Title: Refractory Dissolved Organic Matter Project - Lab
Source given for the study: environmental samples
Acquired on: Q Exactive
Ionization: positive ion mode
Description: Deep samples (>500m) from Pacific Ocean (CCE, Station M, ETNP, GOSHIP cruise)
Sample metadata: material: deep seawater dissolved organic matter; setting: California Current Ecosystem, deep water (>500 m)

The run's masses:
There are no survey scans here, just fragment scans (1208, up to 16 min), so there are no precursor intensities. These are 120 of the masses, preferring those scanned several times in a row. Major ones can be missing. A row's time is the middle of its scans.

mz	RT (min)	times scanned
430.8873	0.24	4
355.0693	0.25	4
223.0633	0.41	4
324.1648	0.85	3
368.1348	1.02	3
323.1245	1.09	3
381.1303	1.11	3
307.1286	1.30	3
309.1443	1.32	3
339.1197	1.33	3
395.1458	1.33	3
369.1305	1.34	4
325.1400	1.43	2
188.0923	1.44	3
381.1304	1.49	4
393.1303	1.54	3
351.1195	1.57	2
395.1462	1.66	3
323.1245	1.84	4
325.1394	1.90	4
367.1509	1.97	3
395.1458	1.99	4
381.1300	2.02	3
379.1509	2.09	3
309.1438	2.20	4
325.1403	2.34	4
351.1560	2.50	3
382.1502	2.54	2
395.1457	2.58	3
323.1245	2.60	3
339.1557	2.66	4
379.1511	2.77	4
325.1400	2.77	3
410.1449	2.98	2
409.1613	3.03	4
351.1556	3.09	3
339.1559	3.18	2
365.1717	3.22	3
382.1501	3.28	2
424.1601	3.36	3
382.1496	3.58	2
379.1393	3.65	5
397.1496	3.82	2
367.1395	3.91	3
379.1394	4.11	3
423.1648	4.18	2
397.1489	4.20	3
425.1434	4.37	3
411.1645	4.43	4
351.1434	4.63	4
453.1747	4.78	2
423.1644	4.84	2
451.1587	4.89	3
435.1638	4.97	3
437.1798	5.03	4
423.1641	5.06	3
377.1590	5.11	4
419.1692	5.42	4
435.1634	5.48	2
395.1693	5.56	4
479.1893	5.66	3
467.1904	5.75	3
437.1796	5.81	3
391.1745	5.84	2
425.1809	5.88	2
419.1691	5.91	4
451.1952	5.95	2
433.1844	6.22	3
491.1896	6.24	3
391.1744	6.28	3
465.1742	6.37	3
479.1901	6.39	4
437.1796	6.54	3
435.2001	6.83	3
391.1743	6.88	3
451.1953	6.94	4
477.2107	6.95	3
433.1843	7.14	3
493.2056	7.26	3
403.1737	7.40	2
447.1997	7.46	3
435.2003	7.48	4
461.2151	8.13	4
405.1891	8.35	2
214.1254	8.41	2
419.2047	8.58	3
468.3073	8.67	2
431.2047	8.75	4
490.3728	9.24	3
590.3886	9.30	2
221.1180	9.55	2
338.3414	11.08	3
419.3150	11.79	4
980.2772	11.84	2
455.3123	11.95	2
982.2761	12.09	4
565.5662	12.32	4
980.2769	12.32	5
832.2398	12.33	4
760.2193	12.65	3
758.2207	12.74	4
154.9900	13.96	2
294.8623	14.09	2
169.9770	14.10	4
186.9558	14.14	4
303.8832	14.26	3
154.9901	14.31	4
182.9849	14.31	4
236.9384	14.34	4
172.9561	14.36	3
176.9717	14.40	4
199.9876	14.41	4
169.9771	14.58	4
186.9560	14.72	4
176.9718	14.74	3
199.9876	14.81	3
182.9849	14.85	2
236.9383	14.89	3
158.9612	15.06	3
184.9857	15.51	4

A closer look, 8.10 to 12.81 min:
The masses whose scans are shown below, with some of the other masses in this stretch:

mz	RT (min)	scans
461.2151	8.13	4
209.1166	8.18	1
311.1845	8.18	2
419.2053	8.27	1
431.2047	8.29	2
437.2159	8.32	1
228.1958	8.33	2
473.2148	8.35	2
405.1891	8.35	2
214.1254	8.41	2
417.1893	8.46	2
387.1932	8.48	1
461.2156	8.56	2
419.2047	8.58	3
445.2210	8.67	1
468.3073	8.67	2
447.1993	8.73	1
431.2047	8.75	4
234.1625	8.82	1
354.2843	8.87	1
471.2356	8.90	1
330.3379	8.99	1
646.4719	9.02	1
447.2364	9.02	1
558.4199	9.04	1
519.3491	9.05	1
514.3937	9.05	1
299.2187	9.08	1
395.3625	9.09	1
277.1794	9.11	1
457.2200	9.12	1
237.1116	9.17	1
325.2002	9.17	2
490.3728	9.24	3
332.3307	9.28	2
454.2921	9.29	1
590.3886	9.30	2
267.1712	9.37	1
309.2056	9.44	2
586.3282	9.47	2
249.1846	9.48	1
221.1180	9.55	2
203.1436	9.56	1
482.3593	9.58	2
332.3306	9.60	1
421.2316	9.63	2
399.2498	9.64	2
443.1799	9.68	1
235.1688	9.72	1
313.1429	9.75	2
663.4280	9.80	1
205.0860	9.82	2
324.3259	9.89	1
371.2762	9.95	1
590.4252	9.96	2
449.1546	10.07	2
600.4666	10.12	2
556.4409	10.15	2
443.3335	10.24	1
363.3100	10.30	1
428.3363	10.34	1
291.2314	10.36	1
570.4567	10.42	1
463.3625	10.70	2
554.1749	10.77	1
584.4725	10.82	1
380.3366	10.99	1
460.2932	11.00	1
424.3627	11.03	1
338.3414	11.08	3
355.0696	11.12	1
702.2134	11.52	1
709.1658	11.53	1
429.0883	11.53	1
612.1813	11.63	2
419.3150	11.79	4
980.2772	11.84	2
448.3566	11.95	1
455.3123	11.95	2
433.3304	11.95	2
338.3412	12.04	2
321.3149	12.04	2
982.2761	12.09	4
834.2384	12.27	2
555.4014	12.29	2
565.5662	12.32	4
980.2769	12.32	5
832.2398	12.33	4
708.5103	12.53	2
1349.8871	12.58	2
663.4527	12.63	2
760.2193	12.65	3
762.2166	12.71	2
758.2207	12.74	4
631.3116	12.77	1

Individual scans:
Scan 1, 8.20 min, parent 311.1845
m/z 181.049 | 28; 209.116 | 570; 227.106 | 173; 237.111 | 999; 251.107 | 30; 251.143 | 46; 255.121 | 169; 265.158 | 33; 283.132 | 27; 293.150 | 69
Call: C17H27O5+; most likely C17H26O5 as [M+H]+. No structure assigned. Confidence 0.79.
Peak assignments: 209.116 C12H17O3+ (C5H10O2 lost) | 227.106 C15H15O2+ | 237.111 C13H17O4+ (C4H10O lost) | 255.121 C13H19O5+ (C4H8 lost)

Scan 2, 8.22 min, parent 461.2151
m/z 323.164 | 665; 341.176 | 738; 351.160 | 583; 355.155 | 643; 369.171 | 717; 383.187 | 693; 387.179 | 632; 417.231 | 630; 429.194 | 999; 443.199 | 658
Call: The ion is C25H33O8+. This scan alone may not settle the call.

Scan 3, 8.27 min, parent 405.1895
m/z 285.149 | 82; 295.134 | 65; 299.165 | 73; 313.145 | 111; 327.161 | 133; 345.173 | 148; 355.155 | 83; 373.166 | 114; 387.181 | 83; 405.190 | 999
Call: The ion is C22H29O7+. This scan alone may not settle the call.

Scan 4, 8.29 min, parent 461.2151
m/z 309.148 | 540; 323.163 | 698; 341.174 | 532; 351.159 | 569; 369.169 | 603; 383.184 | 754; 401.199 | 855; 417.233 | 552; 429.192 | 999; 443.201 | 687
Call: Ion formula probably C25H33O8+. Confidence 0.78.
Peak assignments: 309.148 C20H21O3+ (C5H12O5 lost) | 323.163 C21H23O3+ (C4H10O5 lost) | 341.174 C21H25O4+ (C4H8O4 lost) | 369.169 C22H25O5+ (C3H8O3 lost) | 383.184 C23H27O5+ (C2H6O3 lost)

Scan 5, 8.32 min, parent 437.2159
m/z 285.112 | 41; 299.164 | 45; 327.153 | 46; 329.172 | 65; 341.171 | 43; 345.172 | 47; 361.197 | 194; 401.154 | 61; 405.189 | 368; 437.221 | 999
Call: Reads as calcium adduct ion (CaC18H36N3O5Na+). Confidence 0.58.

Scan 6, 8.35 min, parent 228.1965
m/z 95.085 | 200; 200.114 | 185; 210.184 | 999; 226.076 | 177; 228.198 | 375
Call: Ion formula probably C13H26NO2+. This scan alone may not settle the call. Confidence 0.66.
Possible structures for C13H25NO2 [M+H]+ (probability): 13-aminotridec-8-enoic acid, NCCCCC=CCCCCCCC(=O)O (0.28) | something else (0.72)
Peak assignments: 95.085 C7H11+ (C6H15NO2 lost) | 210.184 C13H24NO+ (H2O lost) | 228.198 C13H26NO2+ (precursor)

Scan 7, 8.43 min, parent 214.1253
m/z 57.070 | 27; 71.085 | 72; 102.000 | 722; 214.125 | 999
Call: Octhilinone, CCCCCCCCn1sccc1=O; C11H19NOS, [M+H]+. No standard was run. Confidence 0.97.
Possible structures for C11H19NOS [M+H]+ (probability): Octhilinone, CCCCCCCCn1sccc1=O (0.97) | something else (0.03)
Peak assignments: 71.085 C5H11+ (*CCCCC) | 102.000 C3H4NOS+ (C8H16 lost) | 214.125 C11H20NOS+ (precursor)

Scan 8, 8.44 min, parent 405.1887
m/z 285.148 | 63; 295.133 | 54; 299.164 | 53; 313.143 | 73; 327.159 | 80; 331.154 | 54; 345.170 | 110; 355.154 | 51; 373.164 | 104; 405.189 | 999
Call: C22H29O7+; most likely C22H28O7 as [M+H]+. No structure assigned. Confidence 0.89.
Peak assignments: 285.148 C18H21O3+ (C4H8O4 lost) | 295.133 C19H19O3+ | 299.164 C19H23O3+ (C3H6O4 lost) | 313.143 C19H21O4+ (C3H8O3 lost) | 327.159 C20H23O4+ (C2H6O3 lost) | 331.154 C19H23O5+ (C3H6O2 lost) | 373.164 C21H25O6+ (CH4O lost) | 405.189 C22H29O7+ (precursor)

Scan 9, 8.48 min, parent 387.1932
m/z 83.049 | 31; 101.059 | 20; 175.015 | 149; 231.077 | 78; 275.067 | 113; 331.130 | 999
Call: Neutral losses: C4H8 to 331.130. Ranked ion formulas (unconfirmed): C19H32O6P+, score 0.25. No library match.

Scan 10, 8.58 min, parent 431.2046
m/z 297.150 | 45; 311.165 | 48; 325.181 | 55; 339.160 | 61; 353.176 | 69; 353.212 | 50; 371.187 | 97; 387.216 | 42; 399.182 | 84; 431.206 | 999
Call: Ion formula probably C24H31O7+. This scan alone may not settle the call.

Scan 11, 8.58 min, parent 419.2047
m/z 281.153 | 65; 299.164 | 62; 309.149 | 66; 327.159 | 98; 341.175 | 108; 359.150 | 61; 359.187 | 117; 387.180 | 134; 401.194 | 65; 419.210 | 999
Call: Neutral losses: H2O to 401.194. No formula scored well. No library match.

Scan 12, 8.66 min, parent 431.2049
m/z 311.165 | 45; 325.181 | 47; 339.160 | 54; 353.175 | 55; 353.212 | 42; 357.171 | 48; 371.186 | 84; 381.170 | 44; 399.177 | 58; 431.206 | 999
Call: Ion formula probably C24H31O7+. This scan alone may not settle the call.

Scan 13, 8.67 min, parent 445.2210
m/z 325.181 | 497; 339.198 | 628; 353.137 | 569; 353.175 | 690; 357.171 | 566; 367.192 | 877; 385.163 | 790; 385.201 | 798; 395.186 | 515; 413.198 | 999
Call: The ion is C25H33O7+.

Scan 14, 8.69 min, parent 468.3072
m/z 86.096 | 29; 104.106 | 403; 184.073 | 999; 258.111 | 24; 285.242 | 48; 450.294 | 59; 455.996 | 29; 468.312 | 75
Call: [M+H]+ of LPC 14:0, C22H46NO7P (rule-based lipid annotation).
Peak assignments: 104.106 C5H14NO+ | 184.073 C5H15NO4P+ | 285.242 C17H33O3+ (C5H14NO4P lost) | 468.312 C22H47NO7P+ (precursor)

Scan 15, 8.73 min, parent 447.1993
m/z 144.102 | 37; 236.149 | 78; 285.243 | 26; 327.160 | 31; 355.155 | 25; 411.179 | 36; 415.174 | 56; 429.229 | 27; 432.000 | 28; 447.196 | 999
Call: Ion formula probably C24H31O8+. This scan alone may not settle the call.

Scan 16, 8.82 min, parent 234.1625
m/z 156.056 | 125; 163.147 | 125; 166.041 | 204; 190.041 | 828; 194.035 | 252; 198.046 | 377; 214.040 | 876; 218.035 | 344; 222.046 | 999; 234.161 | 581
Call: Ion formula probably C12H25ClNO+. This scan alone may not settle the call.

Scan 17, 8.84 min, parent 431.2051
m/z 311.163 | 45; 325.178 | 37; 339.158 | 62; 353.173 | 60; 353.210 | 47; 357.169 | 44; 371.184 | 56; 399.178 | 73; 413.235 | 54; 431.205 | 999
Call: Ion formula probably C24H31O7+. This scan alone may not settle the call. Confidence 0.88.
Possible structures for C24H30O7 [M+H]+ (probability): COC(=O)C1CC23OC2C(=O)CCC3(C)C23OC2CC2(C)C(CCC24CCC(=O)O4)C13 (0.16) | COC(=O)C1CC2=CC(=O)CCC2(C)C23OC2CC2(C)C(CCC24CC(O)C(=O)O4)C13 (0.14) | COC(=O)C1CC2=COC(=O)CCC2(C)C23OC2CC2(C)C(CCC24CCC(=O)O4)C13 (0.03) | COC(=O)C1C(O)C2=CC(=O)CCC2(C)C23OC2CC2(C)C(CCC24CCC(=O)O4)C13 (0.03) | something else (0.64)
Peak assignments: 311.163 C20H23O3+ (C4H8O4 lost) | 325.178 C21H25O3+ (C3H6O4 lost) | 339.158 C21H23O4+ (C3H8O3 lost) | 353.173 C22H25O4+ (C2H6O3 lost) | 353.210 C23H29O3+ (CH2O4 lost) | 357.169 C21H25O5+ (C3H6O2 lost) | 371.184 C22H27O5+ (C2H4O2 lost) | 399.178 C23H27O6+ (CH4O lost) | 431.205 C24H31O7+ (precursor)

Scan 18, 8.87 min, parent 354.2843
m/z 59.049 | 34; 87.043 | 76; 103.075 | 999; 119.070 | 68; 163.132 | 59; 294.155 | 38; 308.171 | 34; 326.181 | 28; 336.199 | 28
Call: C17H40NO6+; most likely C17H36O6 as [M+NH4]+. No structure assigned. This scan alone may not settle the call. Confidence 0.88.
Possible structures for C17H36O6 [M+NH4]+ (probability): CCCCOCCOCCOCOCCOCCOCCCC (0.38) | something else (0.62)
Peak assignments: 87.043 C4H7O2+ | 103.075 C5H11O2+ | 119.070 C5H11O3+ | 163.132 C8H19O3+ (C9H21NO3 lost)

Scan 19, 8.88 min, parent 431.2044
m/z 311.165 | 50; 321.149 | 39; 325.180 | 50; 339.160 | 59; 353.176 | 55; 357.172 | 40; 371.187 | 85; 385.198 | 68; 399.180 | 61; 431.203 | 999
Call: The ion is C24H31O7+. This scan alone may not settle the call.

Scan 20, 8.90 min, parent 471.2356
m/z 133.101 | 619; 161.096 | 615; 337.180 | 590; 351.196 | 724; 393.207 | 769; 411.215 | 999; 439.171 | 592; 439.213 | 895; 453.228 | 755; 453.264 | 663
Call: C27H35O7+; most likely C27H34O7 as [M+H]+. No structure assigned. This scan alone may not settle the call. Confidence 0.73.
Possible structures for C27H34O7 [M+H]+ (probability): Methyl angolensate, C=C1C2CCC3(C)C(c4ccoc4)OC(=O)CC13OC1CC(=O)C(C)(C)C(CC(=O)OC)C12C (0.22) | something else (0.78)
Peak assignments: 133.101 C10H13+ | 161.096 C11H13O+ | 337.180 C22H25O3+ (C5H10O4 lost) | 411.215 C25H31O5+ (C2H4O2 lost)

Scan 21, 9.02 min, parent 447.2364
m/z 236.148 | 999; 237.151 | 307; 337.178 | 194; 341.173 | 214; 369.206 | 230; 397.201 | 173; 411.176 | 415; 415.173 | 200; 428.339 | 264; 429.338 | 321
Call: Ion formula probably C25H35O7+.

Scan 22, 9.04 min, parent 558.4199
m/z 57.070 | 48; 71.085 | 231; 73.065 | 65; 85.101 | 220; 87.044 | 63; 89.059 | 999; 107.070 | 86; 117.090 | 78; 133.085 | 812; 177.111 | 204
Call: Tentatively CCCCCCCCCOCCOCCOCCOCCOCCOCCOCCOCCOCCO (C27H56O10, [M+NH4]+). Confidence 0.54.
Possible structures for C27H56O10 [M+NH4]+ (probability): CCCCCCCCCOCCOCCOCCOCCOCCOCCOCCOCCOCCO (0.54) | something else (0.46)
Peak assignments: 57.070 C4H9+ | 71.085 C5H11+ | 73.065 C4H9O+ | 85.101 C6H13+ | 87.044 C4H7O2+ | 89.059 C4H9O2+ | 107.070 C4H11O3+ | 117.090 C6H13O2+ | 133.085 C6H13O3+ | 177.111 C8H17O4+

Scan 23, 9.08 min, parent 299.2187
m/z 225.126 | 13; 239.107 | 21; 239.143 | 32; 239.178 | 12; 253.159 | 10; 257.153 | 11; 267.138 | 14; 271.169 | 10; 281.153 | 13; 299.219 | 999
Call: The ion is C15H32NaO4+. Another ion of the same compound would help confirm this.

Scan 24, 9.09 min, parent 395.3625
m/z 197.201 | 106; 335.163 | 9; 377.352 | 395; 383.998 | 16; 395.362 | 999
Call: Ion formula probably C24H47N2O2+. Confidence 0.78.
Possible structures for C24H46N2O2 [M+H]+ (probability): 1,14-diazacyclohexacosane-2,15-dione, O=C1CCCCCCCCCCCNC(=O)CCCCCCCCCCCN1 (0.35) | something else (0.65)
Peak assignments: 197.201 C12H25N2+ (C12H22O2 lost) | 377.352 C24H45N2O+ (H2O lost) | 395.362 C24H47N2O2+ (precursor)

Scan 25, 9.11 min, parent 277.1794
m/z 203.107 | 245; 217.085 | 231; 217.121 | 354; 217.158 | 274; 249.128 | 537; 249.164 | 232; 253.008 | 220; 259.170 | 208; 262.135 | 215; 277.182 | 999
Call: The ion is C17H25O3+.

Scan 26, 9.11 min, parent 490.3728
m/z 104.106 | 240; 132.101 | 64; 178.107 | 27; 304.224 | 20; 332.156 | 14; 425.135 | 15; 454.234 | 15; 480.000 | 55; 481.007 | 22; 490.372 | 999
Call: Likely LDGCC 16:0, CCCCCCCCCCCCCCCC(=O)OCC(O)COC(OCC[N+](C)(C)C)C(=O)[O-] or a close isomer (C26H51NO7, [M+H]+). This scan alone may not settle the call. Confidence 0.77.
Peak assignments: 104.106 C5H14NO+ | 132.101 C6H14NO2+ | 178.107 C7H16NO4+ | 490.372 C26H52NO7+ (precursor)

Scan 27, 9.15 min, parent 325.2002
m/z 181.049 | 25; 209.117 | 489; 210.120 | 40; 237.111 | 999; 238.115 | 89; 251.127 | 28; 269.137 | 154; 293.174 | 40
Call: C18H29O5+; most likely C18H28O5 as [M+H]+. No structure assigned. Confidence 0.82.
Peak assignments: 209.117 C12H17O3+ (C6H12O2 lost) | 237.111 C13H17O4+ (C5H12O lost) | 269.137 C14H21O5+ (C4H8 lost)

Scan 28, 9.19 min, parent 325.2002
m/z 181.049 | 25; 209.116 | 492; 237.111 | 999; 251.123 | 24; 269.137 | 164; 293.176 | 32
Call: C18H29O5+; most likely C18H28O5 as [M+H]+. No structure assigned. Confidence 0.82.
Peak assignments: 209.116 C12H17O3+ (C6H12O2 lost) | 237.111 C13H17O4+ (C5H12O lost) | 269.137 C14H21O5+ (C4H8 lost)

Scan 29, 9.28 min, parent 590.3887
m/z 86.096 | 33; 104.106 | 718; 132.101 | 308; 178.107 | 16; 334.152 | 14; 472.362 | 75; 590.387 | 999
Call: Fragments with one fitting formula: 132.101 C6H14NO2+, 104.106 C5H14NO+. Often a marker: 104.106 (choline); isomers are possible. Ranked ion formulas (unconfirmed): C30H56NO10+, score 0.79. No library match.

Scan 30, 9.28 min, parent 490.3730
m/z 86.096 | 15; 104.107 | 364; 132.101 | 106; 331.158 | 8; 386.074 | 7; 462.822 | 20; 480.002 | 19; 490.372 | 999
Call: Fragments with one fitting formula: 132.101 C6H14NO2+, 104.107 C5H14NO+. Often a marker: 104.107 (choline); isomers are possible. Ranked ion formulas (unconfirmed): C26H52NO7+, score 0.38. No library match.

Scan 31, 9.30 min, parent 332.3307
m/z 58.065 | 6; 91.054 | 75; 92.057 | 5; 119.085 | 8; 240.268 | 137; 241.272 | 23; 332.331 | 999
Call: [M]+ of C23H42N: Benzyl-dimethyl-tetradecylammonium, CCCCCCCCCCCCCC[N+](C)(C)Cc1ccccc1, or an isomer much like it. Confidence 0.97.
Peak assignments: 58.065 C3H8N+ | 91.054 C7H7+ | 119.085 C9H11+ | 240.268 C16H34N+ (C7H8 lost) | 332.331 C23H42N+ (precursor)

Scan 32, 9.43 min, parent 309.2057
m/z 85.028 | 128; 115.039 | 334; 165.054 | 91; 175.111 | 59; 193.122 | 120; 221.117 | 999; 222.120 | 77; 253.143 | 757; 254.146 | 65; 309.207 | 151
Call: The ion is C18H29O4+. Confidence 0.99.
Peak assignments: 85.028 C4H5O2+ | 115.039 C5H7O3+ (C13H22O lost) | 165.054 C9H9O3+ (C9H20O lost) | 175.111 C12H15O+ (C6H14O3 lost) | 193.122 C12H17O2+ (C6H12O2 lost) | 221.117 C13H17O3+ (C5H12O lost) | 253.143 C14H21O4+ (C4H8 lost) | 309.207 C18H29O4+ (precursor)

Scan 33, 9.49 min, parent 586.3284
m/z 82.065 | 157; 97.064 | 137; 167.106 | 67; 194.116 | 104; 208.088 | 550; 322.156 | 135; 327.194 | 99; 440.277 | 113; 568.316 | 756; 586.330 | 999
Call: Neutral losses: H2O to 568.316. Fragments with one fitting formula: 167.106 C10H15O2+, 97.064 C6H9O+, 82.065 C5H8N+. Ranked ion formulas (unconfirmed): C25H53N3O8PS+, score 0.35. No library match.

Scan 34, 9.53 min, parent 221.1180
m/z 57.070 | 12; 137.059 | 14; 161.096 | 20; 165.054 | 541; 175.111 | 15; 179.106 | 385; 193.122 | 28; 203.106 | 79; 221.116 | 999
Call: C13H17O3+; most likely C13H16O3 as [M+H]+. No structure assigned. Confidence 0.80.
Peak assignments: 165.054 C9H9O3+ (C4H8 lost) | 179.106 C11H15O2+ (C2H2O lost) | 193.122 C12H17O2+ (CO lost) | 203.106 C13H15O2+ (H2O lost) | 221.116 C13H17O3+ (precursor)

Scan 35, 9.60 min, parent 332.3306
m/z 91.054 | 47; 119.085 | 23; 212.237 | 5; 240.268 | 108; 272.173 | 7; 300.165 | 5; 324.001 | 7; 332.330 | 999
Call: The ion is C23H42N+. Confidence 1.00.
Peak assignments: 91.054 C7H7+ | 119.085 C9H11+ | 212.237 C14H30N+ (C9H12 lost) | 240.268 C16H34N+ (C7H8 lost) | 332.330 C23H42N+ (precursor)

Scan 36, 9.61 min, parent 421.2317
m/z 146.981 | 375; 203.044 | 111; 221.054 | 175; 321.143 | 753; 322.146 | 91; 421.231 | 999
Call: C18H39NaO7P+; most likely C18H39O7P as [M+Na]+. No structure assigned. Confidence 1.00. Class: Organic phosphoric acids and derivatives.
Possible structures for C18H39O7P [M+Na]+ (probability): Tri(butoxyethyl)phosphate, CCCCOCCOP(=O)(OCCOCCCC)OCCOCCCC (0.17) | something else (0.83)
Peak assignments: 146.981 C2H5NaO4P+ | 203.044 C6H13NaO4P+ | 221.054 C6H15NaO5P+ | 321.143 C12H27NaO6P+ (C6H12O lost) | 421.231 C18H39NaO7P+ (precursor)

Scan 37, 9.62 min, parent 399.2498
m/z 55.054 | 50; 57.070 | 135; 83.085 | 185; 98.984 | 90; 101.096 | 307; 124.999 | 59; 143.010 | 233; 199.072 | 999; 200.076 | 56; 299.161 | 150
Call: Comes out with scan 36, and the two masses fit one molecule, C18H39O7P, as [M+Na]+ there and [M+H]+ here. [M+H]+ of Tri(butoxyethyl)phosphate (C18H39O7P); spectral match. CCCCOCCOP(=O)(OCCOCCCC)OCCOCCCC.
Peak assignments: 57.070 C4H9+ | 83.085 C6H11+ | 98.984 H4O4P+ | 101.096 C6H13O+ | 124.999 C2H6O4P+ | 143.010 C2H8O5P+ | 199.072 C6H16O5P+ | 299.161 C12H28O6P+ (C6H12O lost)

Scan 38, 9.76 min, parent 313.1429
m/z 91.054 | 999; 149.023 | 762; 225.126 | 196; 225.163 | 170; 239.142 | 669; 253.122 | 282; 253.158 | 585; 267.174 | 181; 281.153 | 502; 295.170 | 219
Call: The ion is C19H21O4+. Confidence 1.00.
Peak assignments: 91.054 C7H7+ | 149.023 C8H5O3+ (C11H16O lost) | 225.126 C16H17O+ (C3H4O3 lost) | 225.163 C17H21+ (C2O4 lost) | 239.142 C17H19O+ (C2H2O3 lost) | 253.122 C17H17O2+ (C2H4O2 lost)

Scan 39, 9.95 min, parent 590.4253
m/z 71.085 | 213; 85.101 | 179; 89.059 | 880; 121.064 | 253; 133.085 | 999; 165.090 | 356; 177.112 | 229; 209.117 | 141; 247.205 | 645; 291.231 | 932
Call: The ion is C31H60NO9+. Confidence 1.00. Class: Phenol ethers.
Peak assignments: 71.085 C5H11+ | 85.101 C6H13+ | 121.064 C8H9O+ | 165.090 C10H13O2+ | 209.117 C12H17O3+ | 247.205 C17H27O+ | 291.231 C19H31O2+

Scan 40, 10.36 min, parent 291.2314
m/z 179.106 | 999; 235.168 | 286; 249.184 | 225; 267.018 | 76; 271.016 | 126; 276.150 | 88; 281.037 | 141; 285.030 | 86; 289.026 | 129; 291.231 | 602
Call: The ion is C19H31O2+. This scan alone may not settle the call. Confidence 0.98.
Peak assignments: 179.106 C11H15O2+ (C8H16 lost) | 235.168 C15H23O2+ (C4H8 lost) | 249.184 C16H25O2+ (C3H6 lost) | 291.231 C19H31O2+ (precursor)

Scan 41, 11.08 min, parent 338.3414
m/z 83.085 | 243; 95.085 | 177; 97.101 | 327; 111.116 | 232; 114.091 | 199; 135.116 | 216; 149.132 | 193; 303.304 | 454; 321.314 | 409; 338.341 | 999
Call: The ion is C22H44NO+. Confidence 1.00.
Peak assignments: 83.085 C6H11+ | 95.085 C7H11+ | 97.101 C7H13+ | 111.116 C8H15+ | 114.091 C6H12NO+ | 135.116 C10H15+ | 149.132 C11H17+ | 303.304 C22H39+ (H2O + NH3 lost) | 321.314 C22H41O+ (NH3 lost) | 338.341 C22H44NO+ (precursor)

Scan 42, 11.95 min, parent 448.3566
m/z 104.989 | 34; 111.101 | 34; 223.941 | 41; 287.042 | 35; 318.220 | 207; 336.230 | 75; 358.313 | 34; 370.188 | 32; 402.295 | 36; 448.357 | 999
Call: Ranked ion formulas (unconfirmed): C31H46NO+, score 0.30. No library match.

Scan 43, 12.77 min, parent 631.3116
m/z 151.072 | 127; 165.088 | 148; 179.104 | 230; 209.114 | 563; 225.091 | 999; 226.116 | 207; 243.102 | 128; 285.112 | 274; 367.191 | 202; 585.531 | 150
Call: Ranked ion formulas (unconfirmed): C29H52NaO11S+, score 0.31. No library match.

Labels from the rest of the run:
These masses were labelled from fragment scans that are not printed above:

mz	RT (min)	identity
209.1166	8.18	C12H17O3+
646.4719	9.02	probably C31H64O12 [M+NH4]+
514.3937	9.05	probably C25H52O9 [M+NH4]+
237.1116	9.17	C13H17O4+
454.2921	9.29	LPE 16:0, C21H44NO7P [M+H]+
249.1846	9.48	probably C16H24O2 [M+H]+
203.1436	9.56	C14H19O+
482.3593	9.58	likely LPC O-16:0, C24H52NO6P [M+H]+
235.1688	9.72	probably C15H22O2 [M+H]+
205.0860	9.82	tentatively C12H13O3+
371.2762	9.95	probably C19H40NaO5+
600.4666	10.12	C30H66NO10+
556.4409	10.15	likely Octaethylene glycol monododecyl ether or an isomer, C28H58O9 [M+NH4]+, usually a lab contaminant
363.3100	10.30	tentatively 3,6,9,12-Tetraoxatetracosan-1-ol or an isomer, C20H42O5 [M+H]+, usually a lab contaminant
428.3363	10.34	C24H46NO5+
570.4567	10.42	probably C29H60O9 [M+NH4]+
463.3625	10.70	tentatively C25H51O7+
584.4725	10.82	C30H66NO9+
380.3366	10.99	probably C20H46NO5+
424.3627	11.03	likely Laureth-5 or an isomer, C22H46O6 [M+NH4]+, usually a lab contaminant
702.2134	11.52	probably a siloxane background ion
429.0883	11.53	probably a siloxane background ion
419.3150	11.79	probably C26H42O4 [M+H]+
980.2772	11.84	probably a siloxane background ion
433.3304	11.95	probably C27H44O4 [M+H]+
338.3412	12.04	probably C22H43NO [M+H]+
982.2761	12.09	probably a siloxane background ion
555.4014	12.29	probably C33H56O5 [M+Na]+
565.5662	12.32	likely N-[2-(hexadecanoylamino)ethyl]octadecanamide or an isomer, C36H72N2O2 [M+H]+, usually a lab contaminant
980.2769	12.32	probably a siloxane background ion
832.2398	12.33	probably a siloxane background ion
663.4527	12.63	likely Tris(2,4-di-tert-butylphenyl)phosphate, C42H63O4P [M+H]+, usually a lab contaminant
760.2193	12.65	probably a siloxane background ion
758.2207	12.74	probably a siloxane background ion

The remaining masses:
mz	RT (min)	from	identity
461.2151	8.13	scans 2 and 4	probably C25H33O8+
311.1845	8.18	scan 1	probably C17H26O5 [M+H]+
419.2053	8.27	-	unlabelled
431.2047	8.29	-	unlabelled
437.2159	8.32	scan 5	probably a calcium adduct ion
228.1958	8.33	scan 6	tentatively C13H26NO2+
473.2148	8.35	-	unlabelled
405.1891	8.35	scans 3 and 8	probably C22H28O7 [M+H]+
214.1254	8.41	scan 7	Octhilinone, C11H19NOS [M+H]+, usually a lab contaminant
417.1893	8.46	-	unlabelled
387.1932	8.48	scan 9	unlabelled
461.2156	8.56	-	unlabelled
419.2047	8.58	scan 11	unlabelled
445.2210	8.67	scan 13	probably C25H33O7+
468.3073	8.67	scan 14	LPC 14:0, C22H46NO7P [M+H]+
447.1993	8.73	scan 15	tentatively C24H31O8+
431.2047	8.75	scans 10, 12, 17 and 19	tentatively C24H31O7+
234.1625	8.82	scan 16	tentatively C12H25ClNO+
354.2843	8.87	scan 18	probably C17H36O6 [M+NH4]+
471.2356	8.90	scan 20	probably C27H34O7 [M+H]+
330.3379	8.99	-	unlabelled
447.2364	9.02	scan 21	tentatively C25H35O7+
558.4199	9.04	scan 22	tentatively CCCCCCCCCOCCOCCOCCOCCOCCOCCOCCOCCOCCO, C27H56O10 [M+NH4]+, usually a lab contaminant
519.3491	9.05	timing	probably [M+Na]+ of the molecule that gives 514.3937 (C25H52O9)
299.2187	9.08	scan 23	probably C15H32NaO4+
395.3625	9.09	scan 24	tentatively C24H47N2O2+
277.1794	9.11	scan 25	probably C17H25O3+
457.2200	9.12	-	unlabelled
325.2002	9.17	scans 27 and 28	probably C18H28O5 [M+H]+
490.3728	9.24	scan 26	likely LDGCC 16:0 or an isomer, C26H51NO7 [M+H]+
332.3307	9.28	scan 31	Benzyl-dimethyl-tetradecylammonium or an isomer, C23H42N [M]+, usually a lab contaminant
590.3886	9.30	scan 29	unlabelled
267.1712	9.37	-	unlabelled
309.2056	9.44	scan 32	C18H29O4+
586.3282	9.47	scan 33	unlabelled
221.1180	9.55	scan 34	probably C13H16O3 [M+H]+
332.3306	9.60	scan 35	C23H42N+
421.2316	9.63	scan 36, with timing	probably [M+Na]+ of the molecule that gives 399.2498 (putatively Tri(butoxyethyl)phosphate), usually a lab contaminant
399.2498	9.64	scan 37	putatively Tri(butoxyethyl)phosphate, C18H39O7P [M+H]+, usually a lab contaminant
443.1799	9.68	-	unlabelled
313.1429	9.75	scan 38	C19H21O4+
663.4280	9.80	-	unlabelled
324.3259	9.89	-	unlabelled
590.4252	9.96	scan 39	C31H60NO9+
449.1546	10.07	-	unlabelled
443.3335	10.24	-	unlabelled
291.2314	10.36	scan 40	probably C19H31O2+
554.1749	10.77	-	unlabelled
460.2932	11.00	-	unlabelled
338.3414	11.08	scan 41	C22H44NO+
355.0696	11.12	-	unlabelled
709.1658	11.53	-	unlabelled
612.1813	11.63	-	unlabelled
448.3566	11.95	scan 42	unlabelled
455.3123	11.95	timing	probably [M+Na]+ of the molecule that gives 433.3304 (C27H44O4)
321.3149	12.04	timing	probably [M+H-NH3]+ of the molecule that gives 338.3412 (C22H43NO)
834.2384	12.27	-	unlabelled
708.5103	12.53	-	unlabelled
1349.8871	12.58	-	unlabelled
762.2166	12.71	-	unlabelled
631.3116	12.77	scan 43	unlabelled

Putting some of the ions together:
- At 9.05 min, 2 masses probably come from one molecule, C25H52O9: 514.3937 [M+NH4]+ and 519.3491 [M+Na]+.
- At 9.64 min, 2 masses probably come from one molecule, putatively Tri(butoxyethyl)phosphate (C18H39O7P), usually a lab contaminant: 399.2498 [M+H]+ and 421.2316 [M+Na]+.
- At 11.95 min, 2 masses probably come from one molecule, C27H44O4: 433.3304 [M+H]+ and 455.3123 [M+Na]+.
- At 12.04 min, 2 masses probably come from one molecule, C22H43NO: 338.3412 [M+H]+ and 321.3149 [M+H-NH3]+.